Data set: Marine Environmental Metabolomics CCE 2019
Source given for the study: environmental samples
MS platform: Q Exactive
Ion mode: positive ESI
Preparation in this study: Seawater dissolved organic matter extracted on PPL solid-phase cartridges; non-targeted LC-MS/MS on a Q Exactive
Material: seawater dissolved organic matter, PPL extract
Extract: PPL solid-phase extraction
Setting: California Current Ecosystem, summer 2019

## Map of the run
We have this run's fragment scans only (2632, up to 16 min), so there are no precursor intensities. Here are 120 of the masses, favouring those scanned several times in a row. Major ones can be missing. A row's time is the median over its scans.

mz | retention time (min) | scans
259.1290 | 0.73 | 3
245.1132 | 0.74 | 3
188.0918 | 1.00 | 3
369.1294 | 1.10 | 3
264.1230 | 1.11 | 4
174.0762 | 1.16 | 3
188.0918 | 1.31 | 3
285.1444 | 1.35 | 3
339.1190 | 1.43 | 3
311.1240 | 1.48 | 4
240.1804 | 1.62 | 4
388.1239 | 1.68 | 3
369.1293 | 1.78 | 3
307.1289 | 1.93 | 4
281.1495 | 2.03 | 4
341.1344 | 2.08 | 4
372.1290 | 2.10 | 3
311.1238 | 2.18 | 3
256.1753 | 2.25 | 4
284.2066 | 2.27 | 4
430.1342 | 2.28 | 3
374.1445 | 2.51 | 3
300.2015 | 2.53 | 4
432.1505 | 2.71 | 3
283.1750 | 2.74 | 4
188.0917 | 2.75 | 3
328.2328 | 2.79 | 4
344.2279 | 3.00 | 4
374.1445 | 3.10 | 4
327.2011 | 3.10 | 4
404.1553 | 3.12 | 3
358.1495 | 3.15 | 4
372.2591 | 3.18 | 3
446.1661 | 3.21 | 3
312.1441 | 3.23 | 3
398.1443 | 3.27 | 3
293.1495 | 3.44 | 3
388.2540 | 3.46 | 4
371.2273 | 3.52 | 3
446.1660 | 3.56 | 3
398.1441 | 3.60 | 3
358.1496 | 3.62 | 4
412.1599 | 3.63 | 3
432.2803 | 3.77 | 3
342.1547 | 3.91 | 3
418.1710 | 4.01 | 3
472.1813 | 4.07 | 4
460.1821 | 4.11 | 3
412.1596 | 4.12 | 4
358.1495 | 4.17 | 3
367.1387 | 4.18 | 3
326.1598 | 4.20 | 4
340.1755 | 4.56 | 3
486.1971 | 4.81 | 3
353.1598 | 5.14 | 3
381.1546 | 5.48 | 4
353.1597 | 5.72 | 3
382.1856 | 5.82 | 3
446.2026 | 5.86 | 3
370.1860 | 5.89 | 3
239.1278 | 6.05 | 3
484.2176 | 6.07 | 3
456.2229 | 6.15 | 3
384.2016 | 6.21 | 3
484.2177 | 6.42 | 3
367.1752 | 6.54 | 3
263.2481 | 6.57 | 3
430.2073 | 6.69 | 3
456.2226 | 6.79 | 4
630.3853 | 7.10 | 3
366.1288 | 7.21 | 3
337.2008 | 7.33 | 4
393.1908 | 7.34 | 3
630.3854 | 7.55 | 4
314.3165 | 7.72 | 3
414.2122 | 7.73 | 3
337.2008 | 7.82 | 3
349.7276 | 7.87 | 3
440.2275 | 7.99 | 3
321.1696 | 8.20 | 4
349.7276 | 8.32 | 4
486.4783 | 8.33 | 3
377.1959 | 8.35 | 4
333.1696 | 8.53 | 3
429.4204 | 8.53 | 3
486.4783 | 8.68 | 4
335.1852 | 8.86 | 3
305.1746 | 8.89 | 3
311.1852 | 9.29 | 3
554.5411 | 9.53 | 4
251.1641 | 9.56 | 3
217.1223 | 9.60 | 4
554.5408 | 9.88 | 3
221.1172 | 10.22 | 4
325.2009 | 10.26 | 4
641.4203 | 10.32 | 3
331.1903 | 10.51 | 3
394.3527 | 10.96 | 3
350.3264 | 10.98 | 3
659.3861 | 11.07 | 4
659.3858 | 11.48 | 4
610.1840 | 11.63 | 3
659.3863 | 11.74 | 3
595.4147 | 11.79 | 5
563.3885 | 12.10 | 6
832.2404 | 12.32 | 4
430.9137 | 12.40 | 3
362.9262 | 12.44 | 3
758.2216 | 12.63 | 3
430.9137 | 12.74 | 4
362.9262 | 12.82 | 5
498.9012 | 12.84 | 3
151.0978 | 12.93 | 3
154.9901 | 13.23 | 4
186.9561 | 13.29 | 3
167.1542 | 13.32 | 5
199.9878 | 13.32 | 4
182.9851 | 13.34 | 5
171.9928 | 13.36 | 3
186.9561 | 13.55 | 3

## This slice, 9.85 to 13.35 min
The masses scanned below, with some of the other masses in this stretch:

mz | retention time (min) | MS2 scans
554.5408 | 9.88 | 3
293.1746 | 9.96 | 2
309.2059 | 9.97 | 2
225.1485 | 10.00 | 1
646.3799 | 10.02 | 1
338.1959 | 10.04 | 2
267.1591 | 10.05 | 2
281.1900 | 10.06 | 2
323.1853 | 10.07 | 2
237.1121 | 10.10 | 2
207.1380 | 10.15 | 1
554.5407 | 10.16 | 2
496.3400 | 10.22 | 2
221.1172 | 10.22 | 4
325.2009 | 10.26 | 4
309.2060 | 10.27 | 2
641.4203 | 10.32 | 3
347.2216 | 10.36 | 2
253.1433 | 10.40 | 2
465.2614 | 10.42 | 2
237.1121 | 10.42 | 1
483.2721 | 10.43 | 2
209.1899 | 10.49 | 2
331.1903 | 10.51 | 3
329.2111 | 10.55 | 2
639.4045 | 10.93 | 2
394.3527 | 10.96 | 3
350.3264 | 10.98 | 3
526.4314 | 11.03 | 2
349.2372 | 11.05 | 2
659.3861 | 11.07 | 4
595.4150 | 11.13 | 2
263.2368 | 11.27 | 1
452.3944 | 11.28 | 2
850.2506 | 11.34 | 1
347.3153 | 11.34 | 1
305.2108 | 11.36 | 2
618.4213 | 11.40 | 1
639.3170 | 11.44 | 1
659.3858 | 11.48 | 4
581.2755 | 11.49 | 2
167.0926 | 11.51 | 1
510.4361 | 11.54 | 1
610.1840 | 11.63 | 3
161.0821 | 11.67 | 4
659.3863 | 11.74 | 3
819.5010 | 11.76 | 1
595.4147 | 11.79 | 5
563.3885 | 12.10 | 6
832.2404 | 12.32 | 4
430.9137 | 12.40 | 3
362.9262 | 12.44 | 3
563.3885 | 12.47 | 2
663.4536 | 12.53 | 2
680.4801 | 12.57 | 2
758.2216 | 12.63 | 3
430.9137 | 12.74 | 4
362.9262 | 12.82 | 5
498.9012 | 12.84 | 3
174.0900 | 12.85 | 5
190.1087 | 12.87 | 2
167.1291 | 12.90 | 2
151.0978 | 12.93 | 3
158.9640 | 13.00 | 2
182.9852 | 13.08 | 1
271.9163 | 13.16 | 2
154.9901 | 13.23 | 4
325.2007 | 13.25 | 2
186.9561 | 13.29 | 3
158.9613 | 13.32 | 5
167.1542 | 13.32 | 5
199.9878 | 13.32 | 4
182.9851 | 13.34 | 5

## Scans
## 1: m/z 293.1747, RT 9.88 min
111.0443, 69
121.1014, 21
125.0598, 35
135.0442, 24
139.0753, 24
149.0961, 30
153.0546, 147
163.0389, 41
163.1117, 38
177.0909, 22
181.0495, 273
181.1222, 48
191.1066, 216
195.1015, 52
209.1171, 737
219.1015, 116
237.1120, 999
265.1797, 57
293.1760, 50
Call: Ion C17H25O4+, likely [M+H]+ of C17H24O4; structure open.
Peaks:
111.0443 C6H7O2+
153.0546 C8H9O3+
163.0389 C9H7O3+
181.0495 C9H9O4+
181.1222 C11H17O2+
191.1066 C12H15O2+
195.1015 C11H15O3+ (loss of C6H10O)
209.1171 C12H17O3+ (loss of C5H8O)
219.1015 C13H15O3+ (loss of C4H10O)
237.1120 C13H17O4+ (loss of C4H8)
265.1797 C16H25O3+ (loss of CO)
293.1760 precursor

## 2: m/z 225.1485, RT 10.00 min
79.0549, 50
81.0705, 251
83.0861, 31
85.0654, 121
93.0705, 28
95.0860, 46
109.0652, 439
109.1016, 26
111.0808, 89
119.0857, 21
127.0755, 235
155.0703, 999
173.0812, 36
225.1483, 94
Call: Composition C13H21O3+; not identified further.
Peaks:
79.0549 C6H7+
81.0705 C6H9+
85.0654 C5H9O+
95.0860 C7H11+
109.0652 C7H9O+
111.0808 C7H11O+
127.0755 C7H11O2+ (loss of C6H10O)
155.0703 C8H11O3+ (loss of C5H10)
225.1483 precursor

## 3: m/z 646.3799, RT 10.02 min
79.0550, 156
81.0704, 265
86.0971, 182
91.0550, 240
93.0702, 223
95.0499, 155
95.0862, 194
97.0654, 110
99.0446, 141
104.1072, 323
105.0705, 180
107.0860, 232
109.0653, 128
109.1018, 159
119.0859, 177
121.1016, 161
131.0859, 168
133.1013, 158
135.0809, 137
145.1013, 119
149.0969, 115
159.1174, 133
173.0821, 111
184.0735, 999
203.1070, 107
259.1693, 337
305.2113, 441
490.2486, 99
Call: By mass alone: 159.1174 C12H15+, 149.0969 C10H13O+, 145.1013 C11H13+, 135.0809 C9H11O+, 131.0859 C10H11+, 121.1016 C9H13+, 119.0859 C9H11+, 109.1018 C8H13+, 109.0653 C7H9O+, 107.0860 C8H11+, 105.0705 C8H9+, 104.1072 C5H14NO+, 99.0446 C5H7O2+, 97.0654 C6H9O+, 95.0862 C7H11+, 95.0499 C6H7O+, 93.0702 C7H9+, 86.0971 C5H12N+, 81.0704 C6H9+. Possible markers: 104.1072 (choline).

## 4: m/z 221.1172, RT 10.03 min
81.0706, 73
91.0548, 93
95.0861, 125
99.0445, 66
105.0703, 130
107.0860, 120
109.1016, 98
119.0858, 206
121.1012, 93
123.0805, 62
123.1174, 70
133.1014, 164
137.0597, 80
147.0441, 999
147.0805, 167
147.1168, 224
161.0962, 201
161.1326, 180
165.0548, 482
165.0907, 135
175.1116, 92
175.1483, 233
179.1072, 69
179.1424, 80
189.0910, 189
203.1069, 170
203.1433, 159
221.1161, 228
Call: Composition C13H17O3+; not identified further.
Peaks:
81.0706 C6H9+
91.0548 C7H7+
95.0861 C7H11+
99.0445 C5H7O2+
105.0703 C8H9+
107.0860 C8H11+
109.1016 C8H13+
119.0858 C9H11+
121.1012 C9H13+
123.0805 C8H11O+ (loss of C5H6O2)
123.1174 C9H15+ (loss of C4H2O3)
137.0597 C8H9O2+ (loss of C5H8O)
147.0441 C9H7O2+ (loss of C4H10O)
147.0805 C10H11O+ (loss of C3H6O2)
147.1168 C11H15+ (loss of C2H2O3)
161.0962 C11H13O+ (loss of C2H4O2)
165.0548 C9H9O3+ (loss of C4H8)
165.0907 C10H13O2+ (loss of C3H4O)
175.1116 C12H15O+ (loss of CH2O2)
179.1072 C11H15O2+ (loss of C2H2O)
189.0910 C12H13O2+ (loss of CH4O)
203.1069 C13H15O2+ (loss of H2O)
221.1161 precursor

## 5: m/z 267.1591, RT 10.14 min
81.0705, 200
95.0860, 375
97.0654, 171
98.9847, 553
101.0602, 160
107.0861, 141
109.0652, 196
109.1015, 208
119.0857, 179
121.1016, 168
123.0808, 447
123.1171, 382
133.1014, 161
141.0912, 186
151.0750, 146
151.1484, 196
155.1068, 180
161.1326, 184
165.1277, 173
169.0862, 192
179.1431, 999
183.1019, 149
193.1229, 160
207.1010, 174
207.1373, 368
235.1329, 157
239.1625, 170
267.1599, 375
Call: Composition C15H23O4+; not identified further.
Peaks:
81.0705 C6H9+
95.0860 C7H11+
97.0654 C6H9O+
101.0602 C5H9O2+
107.0861 C8H11+
109.0652 C7H9O+
109.1015 C8H13+
119.0857 C9H11+
121.1016 C9H13+
123.0808 C8H11O+
123.1171 C9H15+
141.0912 C8H13O2+
151.0750 C9H11O2+
151.1484 C11H19+
155.1068 C9H15O2+
161.1326 C12H17+
165.1277 C11H17O+
169.0862 C9H13O3+ (loss of C6H10O)
179.1431 C12H19O+ (loss of C3H4O3)
183.1019 C10H15O3+ (loss of C5H8O)
193.1229 C12H17O2+ (loss of C3H6O2)
235.1329 C14H19O3+ (loss of CH4O)
267.1599 precursor

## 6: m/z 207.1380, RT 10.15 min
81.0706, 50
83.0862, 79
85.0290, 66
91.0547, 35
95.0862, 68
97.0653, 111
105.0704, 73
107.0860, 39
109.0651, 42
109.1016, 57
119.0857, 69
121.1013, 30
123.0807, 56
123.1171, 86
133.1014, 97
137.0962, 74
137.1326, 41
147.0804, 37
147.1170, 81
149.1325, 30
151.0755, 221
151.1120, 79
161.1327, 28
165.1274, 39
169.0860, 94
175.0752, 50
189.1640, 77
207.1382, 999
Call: Composition C13H19O2+; not identified further.
Peaks:
81.0706 C6H9+
83.0862 C6H11+
85.0290 C4H5O2+
91.0547 C7H7+
95.0862 C7H11+
97.0653 C6H9O+
105.0704 C8H9+
107.0860 C8H11+
109.0651 C7H9O+ (loss of C6H10O)
109.1016 C8H13+ (loss of C5H6O2)
119.0857 C9H11+ (loss of C4H8O2)
121.1013 C9H13+ (loss of C4H6O2)
123.0807 C8H11O+ (loss of C5H8O)
123.1171 C9H15+ (loss of C4H4O2)
137.0962 C9H13O+ (loss of C4H6O)
137.1326 C10H17+ (loss of C3H2O2)
147.0804 C10H11O+ (loss of C3H8O)
147.1170 C11H15+ (loss of C2H4O2)
149.1325 C11H17+ (loss of C2H2O2)
151.0755 C9H11O2+ (loss of C4H8)
151.1120 C10H15O+ (loss of C3H4O)
161.1327 C12H17+ (loss of CH2O2)
165.1274 C11H17O+ (loss of C2H2O)
207.1382 precursor

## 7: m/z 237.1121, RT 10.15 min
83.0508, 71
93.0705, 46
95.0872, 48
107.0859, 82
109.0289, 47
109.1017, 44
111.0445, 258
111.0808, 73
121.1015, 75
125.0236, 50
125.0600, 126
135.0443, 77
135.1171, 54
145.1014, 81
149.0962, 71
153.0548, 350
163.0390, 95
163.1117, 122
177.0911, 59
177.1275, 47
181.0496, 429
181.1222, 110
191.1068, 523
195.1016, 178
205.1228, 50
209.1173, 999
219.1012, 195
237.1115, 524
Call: Composition C13H17O4+; not identified further.
Peaks:
93.0705 C7H9+
107.0859 C8H11+
109.0289 C6H5O2+
109.1017 C8H13+
111.0445 C6H7O2+
111.0808 C7H11O+
121.1015 C9H13+
125.0236 C6H5O3+
125.0600 C7H9O2+
135.0443 C8H7O2+
135.1171 C10H15+
145.1014 C11H13+ (loss of C2H4O4)
149.0962 C10H13O+ (loss of C3H4O3)
153.0548 C8H9O3+ (loss of C5H8O)
163.0390 C9H7O3+ (loss of C4H10O)
163.1117 C11H15O+ (loss of C2H2O3)
177.0911 C11H13O2+ (loss of C2H4O2)
181.0496 C9H9O4+ (loss of C4H8)
181.1222 C11H17O2+ (loss of C2O2)
191.1068 C12H15O2+ (loss of CH2O2)
195.1016 C11H15O3+ (loss of C2H2O)
209.1173 C12H17O3+ (loss of CO)
219.1012 C13H15O3+ (loss of H2O)
237.1115 precursor

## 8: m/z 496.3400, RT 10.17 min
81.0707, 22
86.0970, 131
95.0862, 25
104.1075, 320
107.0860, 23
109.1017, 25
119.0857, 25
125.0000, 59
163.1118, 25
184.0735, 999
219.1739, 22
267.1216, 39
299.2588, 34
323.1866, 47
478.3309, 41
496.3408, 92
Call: Level 3: LPC 16:0 | C24H50NO7P | [M+H]+.
Peaks:
86.0970 C5H12N+
104.1075 C5H14NO+
125.0000 C2H6O4P+
184.0735 C5H15NO4P+
478.3309 C24H49NO6P+ (loss of H2O)
496.3408 precursor

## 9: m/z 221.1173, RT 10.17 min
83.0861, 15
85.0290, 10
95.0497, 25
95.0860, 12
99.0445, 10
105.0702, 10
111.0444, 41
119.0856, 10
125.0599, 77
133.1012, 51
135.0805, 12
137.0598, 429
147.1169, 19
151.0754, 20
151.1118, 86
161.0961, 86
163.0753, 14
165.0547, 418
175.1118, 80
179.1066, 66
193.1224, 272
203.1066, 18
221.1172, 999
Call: Composition C13H17O3+; not identified further.
Peaks:
95.0497 C6H7O+
111.0444 C6H7O2+
125.0599 C7H9O2+ (loss of C6H8O)
137.0598 C8H9O2+ (loss of C5H8O)
147.1169 C11H15+ (loss of C2H2O3)
151.0754 C9H11O2+ (loss of C4H6O)
151.1118 C10H15O+ (loss of C3H2O2)
161.0961 C11H13O+ (loss of C2H4O2)
165.0547 C9H9O3+ (loss of C4H8)
175.1118 C12H15O+ (loss of CH2O2)
179.1066 C11H15O2+ (loss of C2H2O)
193.1224 C12H17O2+ (loss of CO)
203.1066 C13H15O2+ (loss of H2O)
221.1172 precursor

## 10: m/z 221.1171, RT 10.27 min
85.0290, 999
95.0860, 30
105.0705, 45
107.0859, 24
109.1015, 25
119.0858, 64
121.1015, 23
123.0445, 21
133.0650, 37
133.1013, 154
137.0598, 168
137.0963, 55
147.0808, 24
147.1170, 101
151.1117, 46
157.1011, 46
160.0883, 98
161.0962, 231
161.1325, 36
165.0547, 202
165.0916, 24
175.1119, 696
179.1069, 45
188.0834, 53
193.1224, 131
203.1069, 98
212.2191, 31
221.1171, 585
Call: Composition C13H17O3+; not identified further.
Peaks:
85.0290 C4H5O2+
105.0705 C8H9+
119.0858 C9H11+
137.0598 C8H9O2+ (loss of C5H8O)
137.0963 C9H13O+ (loss of C4H4O2)
147.1170 C11H15+ (loss of C2H2O3)
151.1117 C10H15O+ (loss of C3H2O2)
157.1011 C12H13+ (loss of CH2O2 + H2O)
161.0962 C11H13O+ (loss of C2H4O2)
165.0547 C9H9O3+ (loss of C4H8)
175.1119 C12H15O+ (loss of CH2O2)
179.1069 C11H15O2+ (loss of C2H2O)
193.1224 C12H17O2+ (loss of CO)
203.1069 C13H15O2+ (loss of H2O)
221.1171 precursor

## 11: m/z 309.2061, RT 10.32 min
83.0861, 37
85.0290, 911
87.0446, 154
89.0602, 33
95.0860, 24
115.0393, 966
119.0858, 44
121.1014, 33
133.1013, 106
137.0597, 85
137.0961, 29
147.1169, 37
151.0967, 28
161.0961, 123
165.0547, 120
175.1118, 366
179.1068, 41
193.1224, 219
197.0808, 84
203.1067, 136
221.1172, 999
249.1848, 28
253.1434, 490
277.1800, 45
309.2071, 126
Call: Ion C18H29O4+, likely [M+H]+ of C18H28O4; structure open.
Peaks:
85.0290 C4H5O2+
87.0446 C4H7O2+
115.0393 C5H7O3+
119.0858 C9H11+
137.0597 C8H9O2+
161.0961 C11H13O+
165.0547 C9H9O3+
175.1118 C12H15O+
179.1068 C11H15O2+
193.1224 C12H17O2+
197.0808 C10H13O4+
221.1172 C13H17O3+ (loss of C5H12O)
253.1434 C14H21O4+ (loss of C4H8)
277.1800 C17H25O3+ (loss of CH4O)
309.2071 precursor

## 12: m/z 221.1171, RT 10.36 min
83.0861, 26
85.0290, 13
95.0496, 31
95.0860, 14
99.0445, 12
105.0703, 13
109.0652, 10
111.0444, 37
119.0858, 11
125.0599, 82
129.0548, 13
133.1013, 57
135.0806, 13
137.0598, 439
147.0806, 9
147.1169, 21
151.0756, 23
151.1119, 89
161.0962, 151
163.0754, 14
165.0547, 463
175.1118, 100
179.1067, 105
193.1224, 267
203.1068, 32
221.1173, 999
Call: Composition C13H17O3+; not identified further.
Peaks:
83.0861 C6H11+
95.0496 C6H7O+
111.0444 C6H7O2+
125.0599 C7H9O2+ (loss of C6H8O)
137.0598 C8H9O2+ (loss of C5H8O)
147.1169 C11H15+ (loss of C2H2O3)
151.0756 C9H11O2+ (loss of C4H6O)
151.1119 C10H15O+ (loss of C3H2O2)
161.0962 C11H13O+ (loss of C2H4O2)
165.0547 C9H9O3+ (loss of C4H8)
175.1118 C12H15O+ (loss of CH2O2)
179.1067 C11H15O2+ (loss of C2H2O)
193.1224 C12H17O2+ (loss of CO)
203.1068 C13H15O2+ (loss of H2O)
221.1173 precursor

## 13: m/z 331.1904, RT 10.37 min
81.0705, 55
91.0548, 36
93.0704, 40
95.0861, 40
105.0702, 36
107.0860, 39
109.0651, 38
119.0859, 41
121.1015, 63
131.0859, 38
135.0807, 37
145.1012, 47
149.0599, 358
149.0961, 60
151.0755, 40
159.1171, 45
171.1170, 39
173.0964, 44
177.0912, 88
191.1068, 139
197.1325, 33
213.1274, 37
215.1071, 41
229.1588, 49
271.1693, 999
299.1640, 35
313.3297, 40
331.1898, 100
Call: Ion C20H27O4+, likely [M+H]+ of C20H26O4; structure open.
Peaks:
81.0705 C6H9+
93.0704 C7H9+
119.0859 C9H11+
121.1015 C9H13+
145.1012 C11H13+
149.0599 C9H9O2+
149.0961 C10H13O+
151.0755 C9H11O2+
159.1171 C12H15+
173.0964 C12H13O+
177.0912 C11H13O2+
191.1068 C12H15O2+
215.1071 C14H15O2+
229.1588 C16H21O+
271.1693 C18H23O2+ (loss of C2H4O2)
331.1898 precursor

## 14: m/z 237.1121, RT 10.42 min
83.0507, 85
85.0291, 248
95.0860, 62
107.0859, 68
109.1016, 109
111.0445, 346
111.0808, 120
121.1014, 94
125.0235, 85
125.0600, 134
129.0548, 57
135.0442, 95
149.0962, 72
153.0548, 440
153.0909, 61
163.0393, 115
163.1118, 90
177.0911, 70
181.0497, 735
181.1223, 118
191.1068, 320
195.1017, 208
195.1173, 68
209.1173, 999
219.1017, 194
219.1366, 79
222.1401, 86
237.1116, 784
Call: Composition C13H17O4+; not identified further.
Peaks:
85.0291 C4H5O2+
95.0860 C7H11+
107.0859 C8H11+
109.1016 C8H13+
111.0445 C6H7O2+
111.0808 C7H11O+
121.1014 C9H13+
125.0235 C6H5O3+
125.0600 C7H9O2+
129.0548 C6H9O3+
135.0442 C8H7O2+
149.0962 C10H13O+ (loss of C3H4O3)
153.0548 C8H9O3+ (loss of C5H8O)
153.0909 C9H13O2+ (loss of C4H4O2)
163.0393 C9H7O3+ (loss of C4H10O)
163.1118 C11H15O+ (loss of C2H2O3)
177.0911 C11H13O2+ (loss of C2H4O2)
181.0497 C9H9O4+ (loss of C4H8)
181.1223 C11H17O2+ (loss of C2O2)
191.1068 C12H15O2+ (loss of CH2O2)
195.1017 C11H15O3+ (loss of C2H2O)
209.1173 C12H17O3+ (loss of CO)
219.1017 C13H15O3+ (loss of H2O)
237.1116 precursor

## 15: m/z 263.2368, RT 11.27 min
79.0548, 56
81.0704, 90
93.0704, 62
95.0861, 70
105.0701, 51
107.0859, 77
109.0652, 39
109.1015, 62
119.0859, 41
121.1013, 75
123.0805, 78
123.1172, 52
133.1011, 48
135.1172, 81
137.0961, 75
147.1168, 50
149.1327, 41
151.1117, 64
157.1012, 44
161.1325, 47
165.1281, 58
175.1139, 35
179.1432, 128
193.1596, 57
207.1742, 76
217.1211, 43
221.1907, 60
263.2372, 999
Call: Neutral losses: C3H6 to 221.1907, C4H8 to 207.1742. By mass alone: 165.1281 C11H17O+, 161.1325 C12H17+, 149.1327 C11H17+, 147.1168 C11H15+, 137.0961 C9H13O+, 135.1172 C10H15+, 123.1172 C9H15+, 123.0805 C8H11O+, 121.1013 C9H13+, 119.0859 C9H11+, 109.1015 C8H13+, 109.0652 C7H9O+, 107.0859 C8H11+, 105.0701 C8H9+, 95.0861 C7H11+, 93.0704 C7H9+, 81.0704 C6H9+, 79.0548 C6H7+.

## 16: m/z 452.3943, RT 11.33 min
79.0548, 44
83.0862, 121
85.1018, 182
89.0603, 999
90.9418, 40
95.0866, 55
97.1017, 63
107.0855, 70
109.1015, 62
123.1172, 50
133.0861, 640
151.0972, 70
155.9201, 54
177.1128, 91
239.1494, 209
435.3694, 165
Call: Tentatively CCCCCCCCCCCCCCOCCOCCOCCOCCOCCO or a related isomer (C24H50O6, [M+NH4]+). Likely class: Organooxygen compounds.
Peaks:
79.0548 C6H7+
83.0862 C6H11+
85.1018 C6H13+
95.0866 C7H11+
97.1017 C7H13+
107.0855 C8H11+
109.1015 C8H13+
123.1172 C9H15+
151.0972 C6H15O4+
239.1494 C10H23O6+
435.3694 C24H51O6+ (loss of NH3)

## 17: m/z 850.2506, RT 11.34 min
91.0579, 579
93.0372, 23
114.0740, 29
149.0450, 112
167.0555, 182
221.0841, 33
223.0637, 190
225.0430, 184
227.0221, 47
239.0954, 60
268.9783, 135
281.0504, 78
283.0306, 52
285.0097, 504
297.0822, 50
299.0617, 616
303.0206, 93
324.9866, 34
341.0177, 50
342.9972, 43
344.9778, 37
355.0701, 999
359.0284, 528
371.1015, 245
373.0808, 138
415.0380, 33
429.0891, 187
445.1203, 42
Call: Reads as siloxane background ion.

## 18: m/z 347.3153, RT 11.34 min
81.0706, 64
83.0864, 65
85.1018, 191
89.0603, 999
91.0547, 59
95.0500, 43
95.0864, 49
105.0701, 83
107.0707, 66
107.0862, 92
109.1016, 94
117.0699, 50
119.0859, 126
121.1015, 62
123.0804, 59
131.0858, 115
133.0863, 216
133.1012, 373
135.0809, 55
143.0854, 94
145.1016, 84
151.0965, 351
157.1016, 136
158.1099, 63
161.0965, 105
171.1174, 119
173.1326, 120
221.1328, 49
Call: Tentatively 2-[2-(2-tetradecoxyethoxy)ethoxy]ethanol, CCCCCCCCCCCCCCOCCOCCOCCO or a related isomer (C20H42O4, [M+H]+). Likely class: Organooxygen compounds.
Peaks:
81.0706 C6H9+
83.0864 C6H11+
85.1018 C6H13+
91.0547 C7H7+
95.0500 C6H7O+
95.0864 C7H11+
105.0701 C8H9+
107.0707 C4H11O3+
107.0862 C8H11+
109.1016 C8H13+
119.0859 C9H11+
121.1015 C9H13+
123.0804 C8H11O+
151.0965 C6H15O4+
Candidates for C20H42O4 [M+H]+, with the chance of each:
2-[2-(2-tetradecoxyethoxy)ethoxy]ethanol, CCCCCCCCCCCCCCOCCOCCOCCO 0.36
not listed 0.64

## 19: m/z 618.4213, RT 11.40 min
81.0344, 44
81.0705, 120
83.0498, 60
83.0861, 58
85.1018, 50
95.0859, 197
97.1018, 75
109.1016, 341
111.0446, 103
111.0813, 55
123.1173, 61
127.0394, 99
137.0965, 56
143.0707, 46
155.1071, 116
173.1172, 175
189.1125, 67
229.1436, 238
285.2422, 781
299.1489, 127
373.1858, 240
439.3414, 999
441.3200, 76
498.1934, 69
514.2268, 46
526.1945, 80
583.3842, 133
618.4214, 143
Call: Ion C32H60NO10+, likely [M+NH4]+ of C32H56O10; structure open.
Peaks:
81.0344 C5H5O+
81.0705 C6H9+
83.0498 C5H7O+
83.0861 C6H11+
85.1018 C6H13+
95.0859 C7H11+
97.1018 C7H13+
109.1016 C8H13+
111.0446 C6H7O2+
111.0813 C7H11O+
123.1173 C9H15+
127.0394 C6H7O3+
137.0965 C9H13O+
143.0707 C7H11O3+
155.1071 C9H15O2+
173.1172 C9H17O3+
189.1125 C9H17O4+
229.1436 C12H21O4+
299.1489 C15H23O6+
373.1858 C18H29O8+
583.3842 C32H55O9+ (loss of H2O + NH3)
618.4214 precursor

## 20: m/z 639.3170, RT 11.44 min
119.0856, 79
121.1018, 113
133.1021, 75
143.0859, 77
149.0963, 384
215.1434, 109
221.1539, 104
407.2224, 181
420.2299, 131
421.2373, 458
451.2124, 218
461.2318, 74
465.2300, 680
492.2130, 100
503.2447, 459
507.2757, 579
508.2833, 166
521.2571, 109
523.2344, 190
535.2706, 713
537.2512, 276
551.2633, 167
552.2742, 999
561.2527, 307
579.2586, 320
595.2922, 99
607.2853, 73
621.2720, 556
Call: Tentative composition C37H43N4O6+.
Peaks:
119.0856 C9H11+
121.1018 C9H13+
143.0859 C11H11+
149.0963 C10H13O+
215.1434 C15H19O+
221.1539 C14H21O2+
407.2224 C26H31O4+
420.2299 C25H30N3O3+
421.2373 C25H31N3O3+•
451.2124 C27H31O6+
465.2300 C29H29N4O2+
492.2130 C27H30N3O6+
521.2571 C32H33N4O3+
523.2344 C31H31N4O4+
535.2706 C33H35N4O3+
537.2512 C32H33N4O4+
552.2742 C33H36N4O4+•
595.2922 C35H39N4O5+ (loss of C2H4O)

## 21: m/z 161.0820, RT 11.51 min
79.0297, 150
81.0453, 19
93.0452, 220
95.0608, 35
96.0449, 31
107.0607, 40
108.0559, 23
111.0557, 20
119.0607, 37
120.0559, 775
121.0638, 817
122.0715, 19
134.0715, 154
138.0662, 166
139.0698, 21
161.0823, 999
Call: Composition C8H9N4+; not identified further.
Peaks:
79.0297 C4H3N2+ (loss of C4H6N2)
93.0452 C5H5N2+ (loss of C3H4N2)
95.0608 C5H7N2+ (loss of C3H2N2)
107.0607 C6H7N2+ (loss of C2H2N2)
119.0607 C7H7N2+ (loss of CH2N2)
120.0559 C6H6N3+ (loss of C2H3N)
121.0638 C6H7N3+•
134.0715 C7H8N3+ (loss of HCN)
161.0823 precursor

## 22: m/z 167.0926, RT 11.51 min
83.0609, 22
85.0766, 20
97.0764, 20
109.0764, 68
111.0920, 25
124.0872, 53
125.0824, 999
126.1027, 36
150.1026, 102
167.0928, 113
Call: Ion C7H11N4O+, likely [M+H]+ of C7H10N4O; structure open. Likely class: Organonitrogen compounds.
Peaks:
109.0764 C6H9N2+ (loss of CH2N2O)
124.0872 C6H10N3+ (loss of HNCO)
125.0824 C5H9N4+ (loss of C2H2O)
167.0928 precursor
Candidates for C7H10N4O [M+H]+, with the chance of each:
CC(=O)Nc1nc(C)nc(C)n1 (in silico) 0.09
CC(=O)Nc1nnc(C)c(C)n1 (in silico) 0.05
N-(4-amino-2-methylpyrimidin-5-yl)acetamide, CC(=O)Nc1cnc(C)nc1N 0.04
not listed 0.82

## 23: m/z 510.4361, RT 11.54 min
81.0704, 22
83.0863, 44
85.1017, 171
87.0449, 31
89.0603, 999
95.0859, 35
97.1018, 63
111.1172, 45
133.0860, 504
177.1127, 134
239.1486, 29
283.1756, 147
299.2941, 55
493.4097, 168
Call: Ion C27H60NO7+, likely [M+NH4]+ of C27H56O7; structure open. Likely class: Organooxygen compounds.
Peaks:
83.0863 C6H11+
85.1017 C6H13+
97.1018 C7H13+
111.1172 C8H15+
283.1756 C12H27O7+
Candidates for C27H56O7 [M+NH4]+, with the chance of each:
CCCCCCCCCCCCCCCOCCOCCOCCOCCOCCOCCO 0.50
not listed 0.50

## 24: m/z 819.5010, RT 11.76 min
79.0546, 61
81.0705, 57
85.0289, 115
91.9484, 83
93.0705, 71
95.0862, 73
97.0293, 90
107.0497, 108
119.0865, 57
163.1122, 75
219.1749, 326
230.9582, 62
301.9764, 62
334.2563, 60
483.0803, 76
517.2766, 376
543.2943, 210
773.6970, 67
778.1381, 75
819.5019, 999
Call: By mass alone: 163.1122 C11H15O+, 107.0497 C7H7O+, 95.0862 C7H11+, 93.0705 C7H9+, 85.0289 C4H5O2+, 81.0705 C6H9+, 79.0546 C6H7+.

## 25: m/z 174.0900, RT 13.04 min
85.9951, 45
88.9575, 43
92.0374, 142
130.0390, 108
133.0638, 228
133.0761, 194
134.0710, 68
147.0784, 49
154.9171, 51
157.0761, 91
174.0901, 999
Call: Neutral losses: HCN to 147.0784. By mass alone: 133.0761 C8H9N2+.

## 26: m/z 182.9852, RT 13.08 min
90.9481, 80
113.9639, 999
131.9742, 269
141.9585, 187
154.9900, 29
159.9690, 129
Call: Reads as inorganic or metal-containing ion.

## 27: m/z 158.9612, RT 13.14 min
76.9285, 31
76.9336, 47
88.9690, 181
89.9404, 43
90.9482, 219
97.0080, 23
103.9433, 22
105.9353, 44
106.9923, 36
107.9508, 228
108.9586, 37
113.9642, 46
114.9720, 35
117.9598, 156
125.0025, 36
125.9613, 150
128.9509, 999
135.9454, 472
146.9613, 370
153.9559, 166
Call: Reads as inorganic or metal-containing ion.

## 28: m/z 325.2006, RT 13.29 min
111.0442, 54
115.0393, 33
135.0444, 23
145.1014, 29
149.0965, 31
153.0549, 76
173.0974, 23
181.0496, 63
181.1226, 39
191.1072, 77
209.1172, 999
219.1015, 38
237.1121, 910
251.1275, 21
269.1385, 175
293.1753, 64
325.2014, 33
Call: Ion C18H29O5+, likely [M+H]+ of C18H28O5; structure open.
Peaks:
111.0442 C6H7O2+
153.0549 C8H9O3+
181.0496 C9H9O4+
191.1072 C12H15O2+
209.1172 C12H17O3+
237.1121 C13H17O4+ (loss of C5H12O)
269.1385 C14H21O5+ (loss of C4H8)
293.1753 C17H25O4+ (loss of CH4O)
325.2014 precursor

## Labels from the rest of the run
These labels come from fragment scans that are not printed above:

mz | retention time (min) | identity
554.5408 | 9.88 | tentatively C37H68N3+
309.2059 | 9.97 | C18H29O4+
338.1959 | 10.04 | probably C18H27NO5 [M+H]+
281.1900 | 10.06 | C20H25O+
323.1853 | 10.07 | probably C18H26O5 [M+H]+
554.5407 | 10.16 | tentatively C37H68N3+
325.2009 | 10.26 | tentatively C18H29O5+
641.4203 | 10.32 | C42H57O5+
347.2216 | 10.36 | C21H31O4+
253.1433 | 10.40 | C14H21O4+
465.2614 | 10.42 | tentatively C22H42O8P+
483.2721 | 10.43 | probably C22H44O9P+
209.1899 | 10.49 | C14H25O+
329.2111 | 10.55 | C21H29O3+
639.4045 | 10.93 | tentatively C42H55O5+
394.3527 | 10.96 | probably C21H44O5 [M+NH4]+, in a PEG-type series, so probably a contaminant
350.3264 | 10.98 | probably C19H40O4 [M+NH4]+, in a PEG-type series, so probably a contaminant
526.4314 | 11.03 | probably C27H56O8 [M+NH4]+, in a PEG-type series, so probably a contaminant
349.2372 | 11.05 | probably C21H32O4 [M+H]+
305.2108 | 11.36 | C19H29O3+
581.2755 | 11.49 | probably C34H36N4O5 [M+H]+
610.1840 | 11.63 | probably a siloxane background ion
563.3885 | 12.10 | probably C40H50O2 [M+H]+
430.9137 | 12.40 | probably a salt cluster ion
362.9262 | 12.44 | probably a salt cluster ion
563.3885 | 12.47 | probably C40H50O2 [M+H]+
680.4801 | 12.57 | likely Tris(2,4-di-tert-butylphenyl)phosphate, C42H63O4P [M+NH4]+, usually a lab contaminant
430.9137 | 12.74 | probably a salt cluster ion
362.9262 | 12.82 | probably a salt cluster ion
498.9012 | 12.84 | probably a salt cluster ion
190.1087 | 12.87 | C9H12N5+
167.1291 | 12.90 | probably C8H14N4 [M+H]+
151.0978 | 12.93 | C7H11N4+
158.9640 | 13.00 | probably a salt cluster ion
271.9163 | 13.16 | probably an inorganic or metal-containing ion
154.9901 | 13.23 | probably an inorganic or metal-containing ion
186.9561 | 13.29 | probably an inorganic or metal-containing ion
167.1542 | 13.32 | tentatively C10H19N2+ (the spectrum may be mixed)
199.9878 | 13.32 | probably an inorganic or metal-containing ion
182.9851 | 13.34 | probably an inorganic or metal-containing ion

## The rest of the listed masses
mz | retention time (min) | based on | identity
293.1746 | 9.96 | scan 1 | probably C17H24O4 [M+H]+
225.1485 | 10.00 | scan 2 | C13H21O3+
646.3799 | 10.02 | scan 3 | unknown
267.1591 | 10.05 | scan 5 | C15H23O4+
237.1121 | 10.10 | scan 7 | C13H17O4+
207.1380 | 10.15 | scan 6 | C13H19O2+
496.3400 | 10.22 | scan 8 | LPC 16:0, C24H50NO7P [M+H]+
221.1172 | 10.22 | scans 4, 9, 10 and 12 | C13H17O3+
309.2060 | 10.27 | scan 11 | probably C18H28O4 [M+H]+
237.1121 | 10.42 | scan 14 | C13H17O4+
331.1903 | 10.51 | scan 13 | probably C20H26O4 [M+H]+
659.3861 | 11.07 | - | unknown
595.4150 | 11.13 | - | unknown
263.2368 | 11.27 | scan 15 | unknown
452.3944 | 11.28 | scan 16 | tentatively CCCCCCCCCCCCCCOCCOCCOCCOCCOCCO or an isomer, C24H50O6 [M+NH4]+, usually a lab contaminant
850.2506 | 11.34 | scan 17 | probably a siloxane background ion
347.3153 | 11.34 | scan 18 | tentatively 2-[2-(2-tetradecoxyethoxy)ethoxy]ethanol or an isomer, C20H42O4 [M+H]+, usually a lab contaminant
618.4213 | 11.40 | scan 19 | probably C32H56O10 [M+NH4]+
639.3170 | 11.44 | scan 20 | tentatively C37H43N4O6+
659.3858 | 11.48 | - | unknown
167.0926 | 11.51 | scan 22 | probably C7H10N4O [M+H]+
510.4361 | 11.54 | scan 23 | probably C27H56O7 [M+NH4]+
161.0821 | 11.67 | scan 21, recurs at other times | C8H9N4+ (perhaps background, or a peak's tail)
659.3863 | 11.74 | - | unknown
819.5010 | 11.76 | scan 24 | unknown
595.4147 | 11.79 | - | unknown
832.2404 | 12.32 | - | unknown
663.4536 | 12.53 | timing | probably [M+H]+ of the molecule that gives 680.4801 (likely Tris(2,4-di-tert-butylphenyl)phosphate), usually a lab contaminant
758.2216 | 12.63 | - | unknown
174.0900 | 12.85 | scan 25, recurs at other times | unknown (perhaps background, or a peak's tail)
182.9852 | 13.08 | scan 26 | probably an inorganic or metal-containing ion
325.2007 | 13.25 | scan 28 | probably C18H28O5 [M+H]+
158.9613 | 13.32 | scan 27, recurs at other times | probably an inorganic or metal-containing ion (perhaps background, or a peak's tail)

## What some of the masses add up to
- At 12.57 min, 2 masses probably come from one molecule, likely Tris(2,4-di-tert-butylphenyl)phosphate (C42H63O4P), usually a lab contaminant: 680.4801 [M+NH4]+ and 663.4536 [M+H]+.